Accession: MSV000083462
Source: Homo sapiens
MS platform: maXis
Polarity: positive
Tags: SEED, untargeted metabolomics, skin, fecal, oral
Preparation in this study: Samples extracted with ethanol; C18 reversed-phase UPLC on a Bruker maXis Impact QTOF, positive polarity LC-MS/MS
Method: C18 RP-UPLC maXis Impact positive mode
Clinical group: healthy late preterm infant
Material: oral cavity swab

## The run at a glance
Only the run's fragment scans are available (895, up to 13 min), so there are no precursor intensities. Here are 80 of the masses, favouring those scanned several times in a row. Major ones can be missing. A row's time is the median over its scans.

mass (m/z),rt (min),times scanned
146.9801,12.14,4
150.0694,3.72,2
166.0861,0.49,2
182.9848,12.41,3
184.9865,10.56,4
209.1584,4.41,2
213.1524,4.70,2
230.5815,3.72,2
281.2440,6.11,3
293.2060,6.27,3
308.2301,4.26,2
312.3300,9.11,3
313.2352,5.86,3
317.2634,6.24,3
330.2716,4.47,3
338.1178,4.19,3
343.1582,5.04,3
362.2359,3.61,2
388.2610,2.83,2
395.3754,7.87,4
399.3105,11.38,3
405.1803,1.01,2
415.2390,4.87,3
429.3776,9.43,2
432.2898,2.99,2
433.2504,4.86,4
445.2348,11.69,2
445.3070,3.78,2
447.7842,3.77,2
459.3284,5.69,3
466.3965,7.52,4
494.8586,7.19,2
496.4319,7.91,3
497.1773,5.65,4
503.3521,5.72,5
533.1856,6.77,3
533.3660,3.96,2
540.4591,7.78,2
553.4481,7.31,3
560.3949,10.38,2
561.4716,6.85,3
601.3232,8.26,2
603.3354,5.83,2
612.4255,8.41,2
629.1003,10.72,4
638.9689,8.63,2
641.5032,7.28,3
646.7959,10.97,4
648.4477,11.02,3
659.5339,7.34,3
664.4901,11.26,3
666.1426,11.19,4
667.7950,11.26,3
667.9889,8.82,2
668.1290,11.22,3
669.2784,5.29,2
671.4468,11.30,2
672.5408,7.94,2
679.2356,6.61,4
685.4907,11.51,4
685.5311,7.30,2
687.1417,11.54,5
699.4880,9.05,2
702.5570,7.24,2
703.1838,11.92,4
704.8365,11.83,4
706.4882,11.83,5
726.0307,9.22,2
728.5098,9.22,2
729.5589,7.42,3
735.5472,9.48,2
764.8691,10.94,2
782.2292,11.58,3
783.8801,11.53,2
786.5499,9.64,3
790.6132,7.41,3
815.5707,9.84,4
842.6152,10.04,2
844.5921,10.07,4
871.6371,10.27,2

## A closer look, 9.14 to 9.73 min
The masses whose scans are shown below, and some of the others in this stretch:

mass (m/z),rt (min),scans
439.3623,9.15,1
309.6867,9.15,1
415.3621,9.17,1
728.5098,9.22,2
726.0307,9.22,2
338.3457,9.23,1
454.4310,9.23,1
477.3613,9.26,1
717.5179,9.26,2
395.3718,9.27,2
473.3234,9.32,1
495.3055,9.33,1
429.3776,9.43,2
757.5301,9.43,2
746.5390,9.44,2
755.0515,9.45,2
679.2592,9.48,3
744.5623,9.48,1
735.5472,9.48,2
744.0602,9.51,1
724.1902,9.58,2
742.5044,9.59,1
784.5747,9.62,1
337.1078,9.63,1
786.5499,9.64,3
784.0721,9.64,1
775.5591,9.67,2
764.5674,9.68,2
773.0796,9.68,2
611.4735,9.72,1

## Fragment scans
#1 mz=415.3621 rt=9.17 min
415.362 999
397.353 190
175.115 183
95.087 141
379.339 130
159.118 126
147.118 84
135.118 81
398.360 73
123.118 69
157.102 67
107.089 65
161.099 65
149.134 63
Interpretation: C28H47O2+; most likely C28H46O2 as [M+H]+. No structure assigned. A better scan would help confirm this. Confidence 0.78.
Peak assignments:
415.362 C28H47O2+ precursor
379.339 C28H43+ (loss of 2 H2O)
159.118 C12H15+
157.102 C12H13+
149.134 C11H17+
147.118 C11H15+
135.118 C10H15+
123.118 C9H15+
95.087 C7H11+
Structure candidates for C28H46O2 [M+H]+, most likely first:
CC(C)C(C)CCC(C)C1CCC2C3C(C=O)=C4CC(O)CCC4(C)C3CCC12C (0.07)
7-Ketocampesterol, CC(C)C(C)CCC(C)C1CCC2C3C(=O)C=C4CC(O)CCC4(C)C3CCC12C (0.04)
CCC(CCCC1CCC2C3C(=O)C=C4CC(O)CCC4(C)C3CCC12C)C(C)C (0.03)
CC(CCCC(C)(C)C)C1CCC2C3C(=O)C=C4CC(O)CCC4(C)C3CCC12C (0.03)
something else (0.83)

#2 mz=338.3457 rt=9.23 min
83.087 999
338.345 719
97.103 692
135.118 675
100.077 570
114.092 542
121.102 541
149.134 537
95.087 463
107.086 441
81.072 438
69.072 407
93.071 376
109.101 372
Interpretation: C22H44NO+; most likely C22H43NO as [M+H]+. No structure assigned. Confidence 0.97.
Peak assignments:
338.345 C22H44NO+ precursor
149.134 C11H17+
135.118 C10H15+
121.102 C9H13+
114.092 C6H12NO+
109.101 C8H13+
107.086 C8H11+
100.077 C5H10NO+
97.103 C7H13+
95.087 C7H11+
93.071 C7H9+
83.087 C6H11+
69.072 C5H9+

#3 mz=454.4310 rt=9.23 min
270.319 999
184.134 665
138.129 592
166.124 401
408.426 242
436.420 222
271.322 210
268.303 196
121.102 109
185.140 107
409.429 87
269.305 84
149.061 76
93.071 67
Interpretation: Tentatively 10-(octadecylamino)-10-oxodecanoic acid, CCCCCCCCCCCCCCCCCCNC(=O)CCCCCCCCC(=O)O or a related isomer (C28H55NO3, [M+H]+). A better scan would help confirm this. Confidence 0.55.
Peak assignments:
436.420 C28H54NO2+ (loss of H2O)
408.426 C27H54NO+ (loss of CH2O2)
270.319 C18H40N+
268.303 C18H38N+
184.134 C10H18NO2+
166.124 C10H16NO+
138.129 C9H16N+
121.102 C9H13+
93.071 C7H9+

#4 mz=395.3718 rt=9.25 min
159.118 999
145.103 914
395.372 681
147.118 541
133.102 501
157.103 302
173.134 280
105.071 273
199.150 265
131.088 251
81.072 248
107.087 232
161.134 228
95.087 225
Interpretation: Tentative composition C29H47+. A better scan would help confirm this. Confidence 0.86.
Peak assignments:
395.372 C29H47+ precursor
199.150 C15H19+
173.134 C13H17+
161.134 C12H17+
159.118 C12H15+
157.103 C12H13+
147.118 C11H15+
145.103 C11H13+
133.102 C10H13+
131.088 C10H11+
107.087 C8H11+
105.071 C8H9+
95.087 C7H11+
81.072 C6H9+
Structure candidates, most likely first:
Ikshusterol, CCC(CCC(C)C1CCC2C3C(O)C=C4CC(O)CCC4(C)C3CCC12C)C(C)C as [M+H-2H2O]+ (0.15)
Stigmast-4-ene-3,6-diol, CCC(CCC(C)C1CCC2C3CC(O)C4=CC(O)CCC4(C)C3CCC12C)C(C)C as [M+H-2H2O]+ (0.04)
CCC(CCC(C)C1CCC2C3C=CC4=CC=CCC4(C)C3CCC12C)C(C)C as [M+H]+ (0.03)
something else (0.78)

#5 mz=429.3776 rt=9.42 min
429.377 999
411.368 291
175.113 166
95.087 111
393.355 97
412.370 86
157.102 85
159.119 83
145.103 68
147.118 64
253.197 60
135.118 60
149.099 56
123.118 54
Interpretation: Tentatively CCC(CCC(C)C1CCC2C3C(=O)C=C4CC(O)CCC4(C)C3CCC12C)C(C)C or a related isomer (C29H48O2, [M+H]+). Confidence 0.51. Class: Steroids and steroid derivatives.
Peak assignments:
429.377 C29H49O2+ precursor
411.368 C29H47O+ (loss of H2O)
393.355 C29H45+ (loss of 2 H2O)
175.113 C12H15O+
157.102 C12H13+
147.118 C11H15+
145.103 C11H13+
135.118 C10H15+
123.118 C9H15+
95.087 C7H11+
Structure candidates for C29H48O2 [M+H]+, most likely first:
CCC(CCC(C)C1CCC2C3C(=O)C=C4CC(O)CCC4(C)C3CCC12C)C(C)C (0.24)
6alpha-hydroxystigmast-4-en-3-one, CCC(CCC(C)C1CCC2C3CC(O)C4=CC(=O)CCC4(C)C3CCC12C)C(C)C (0.10)
CCC(CCC(C)C1CCC2C3C(C=O)=C4CC(O)CCC4(C)C3CCC12C)C(C)C (0.05)
something else (0.61)

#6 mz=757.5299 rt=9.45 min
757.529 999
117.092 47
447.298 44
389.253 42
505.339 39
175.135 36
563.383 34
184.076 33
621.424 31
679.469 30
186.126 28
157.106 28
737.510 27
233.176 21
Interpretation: Tentative composition C42H75N2NaO6P+. Another ion of the same compound would help confirm this. Confidence 0.86.
Peak assignments:
757.529 C42H75N2NaO6P+ precursor
117.092 C6H13O2+

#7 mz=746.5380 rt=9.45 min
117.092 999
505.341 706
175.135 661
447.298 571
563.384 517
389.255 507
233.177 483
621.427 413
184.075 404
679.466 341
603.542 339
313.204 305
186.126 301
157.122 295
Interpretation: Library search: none. Formula candidates: C40H76NO11+ 0.09.

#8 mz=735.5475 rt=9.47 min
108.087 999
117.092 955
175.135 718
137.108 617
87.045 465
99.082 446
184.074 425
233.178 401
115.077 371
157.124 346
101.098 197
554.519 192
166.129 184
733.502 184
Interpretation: Tentative composition C42H76N2O6P+. A better scan would help confirm this. Confidence 0.82.
Peak assignments:
184.074 C5H15NO4P+
157.124 C9H17O2+
117.092 C6H13O2+
115.077 C6H11O2+
101.098 C6H13O+
99.082 C6H11O+
87.045 C4H7O2+

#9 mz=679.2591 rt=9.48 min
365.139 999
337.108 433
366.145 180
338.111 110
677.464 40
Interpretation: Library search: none. Formula candidates: C33H43O15+ 0.45; C31H44NaO15+ 0.10.

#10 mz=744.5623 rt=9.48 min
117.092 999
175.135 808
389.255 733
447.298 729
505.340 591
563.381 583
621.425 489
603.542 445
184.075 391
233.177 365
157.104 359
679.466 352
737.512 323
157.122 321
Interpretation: Tentative composition C41H79NO8P+. A better scan would help confirm this.

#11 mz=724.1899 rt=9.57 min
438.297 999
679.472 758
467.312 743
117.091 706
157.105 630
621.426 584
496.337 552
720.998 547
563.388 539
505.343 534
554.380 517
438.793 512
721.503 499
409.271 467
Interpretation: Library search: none. No formula scored well.

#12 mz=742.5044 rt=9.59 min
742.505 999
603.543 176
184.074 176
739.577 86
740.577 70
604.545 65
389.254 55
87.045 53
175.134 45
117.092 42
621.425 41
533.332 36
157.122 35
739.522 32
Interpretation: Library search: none. No formula scored well. By mass alone: 87.045 C4H7O2+.

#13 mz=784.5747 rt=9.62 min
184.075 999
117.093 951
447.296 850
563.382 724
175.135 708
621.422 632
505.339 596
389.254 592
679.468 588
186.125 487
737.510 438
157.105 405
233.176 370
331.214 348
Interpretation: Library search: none. No formula scored well. By mass alone: 117.093 C6H13O2+.

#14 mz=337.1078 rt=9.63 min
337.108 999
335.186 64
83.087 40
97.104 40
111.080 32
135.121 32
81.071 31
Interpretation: Tentative composition C18H18NaO5+. A better scan would help confirm this.

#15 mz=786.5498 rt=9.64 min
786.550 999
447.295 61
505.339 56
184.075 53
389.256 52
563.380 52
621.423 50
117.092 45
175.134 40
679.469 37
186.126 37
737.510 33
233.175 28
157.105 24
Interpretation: Tentative composition C44H78NNaO7P+. Another ion of the same compound would help confirm this. Confidence 0.72.
Peak assignments:
786.550 C44H78NNaO7P+ precursor
233.175 C12H25O4+
186.126 C11H17NNa+
175.134 C9H19O3+
117.092 C6H13O2+

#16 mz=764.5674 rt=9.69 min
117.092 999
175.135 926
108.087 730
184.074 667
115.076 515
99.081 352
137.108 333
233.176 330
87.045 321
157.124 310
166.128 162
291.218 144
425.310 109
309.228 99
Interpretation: Tentatively the lipid PC O-36:6 (C44H78NO7P, [M+H]+). A better scan would help confirm this. Confidence 0.59.
Peak assignments:
425.310 C28H41O3+
233.176 C12H25O4+
175.135 C9H19O3+
157.124 C9H17O2+
117.092 C6H13O2+
115.076 C6H11O2+
99.081 C6H11O+
87.045 C4H7O2+

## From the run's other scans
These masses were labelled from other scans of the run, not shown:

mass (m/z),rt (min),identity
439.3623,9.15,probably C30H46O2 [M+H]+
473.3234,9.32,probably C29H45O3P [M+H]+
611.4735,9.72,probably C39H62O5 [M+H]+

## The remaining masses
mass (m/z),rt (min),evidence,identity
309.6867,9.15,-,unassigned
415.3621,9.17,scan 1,probably C28H46O2 [M+H]+
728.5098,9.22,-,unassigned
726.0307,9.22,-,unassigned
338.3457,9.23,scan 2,probably C22H43NO [M+H]+
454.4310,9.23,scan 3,"tentatively 10-(octadecylamino)-10-oxodecanoic acid or an isomer, C28H55NO3 [M+H]+, usually a lab contaminant"
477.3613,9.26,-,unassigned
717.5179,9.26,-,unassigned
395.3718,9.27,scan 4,tentatively C29H47+
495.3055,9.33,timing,probably [M+Na]+ of the molecule that gives 473.3234 (C29H45O3P)
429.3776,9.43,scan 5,"tentatively CCC(CCC(C)C1CCC2C3C(=O)C=C4CC(O)CCC4(C)C3CCC12C)C(C)C or an isomer, C29H48O2 [M+H]+"
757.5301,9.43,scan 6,tentatively C42H75N2NaO6P+
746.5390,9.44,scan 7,unassigned
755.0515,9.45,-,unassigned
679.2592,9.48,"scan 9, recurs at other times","unassigned (perhaps background, or a peak's tail)"
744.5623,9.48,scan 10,tentatively C41H79NO8P+
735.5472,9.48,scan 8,tentatively C42H76N2O6P+
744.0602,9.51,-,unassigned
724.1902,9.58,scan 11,unassigned
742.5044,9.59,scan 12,unassigned
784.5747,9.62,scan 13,unassigned
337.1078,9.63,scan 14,tentatively C18H18NaO5+
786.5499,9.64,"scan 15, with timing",probably [M+Na]+ of the molecule that gives 764.5674 (tentatively PC O-36:6)
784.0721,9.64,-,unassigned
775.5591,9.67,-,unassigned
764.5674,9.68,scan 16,"tentatively PC O-36:6, C44H78NO7P [M+H]+"
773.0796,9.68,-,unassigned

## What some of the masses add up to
- At 9.32 min, 2 masses probably come from one molecule, C29H45O3P: 473.3234 [M+H]+ and 495.3055 [M+Na]+.
- At 9.68 min, 2 masses probably come from one molecule, tentatively PC O-36:6 (C44H78NO7P): 764.5674 [M+H]+ and 786.5499 [M+Na]+.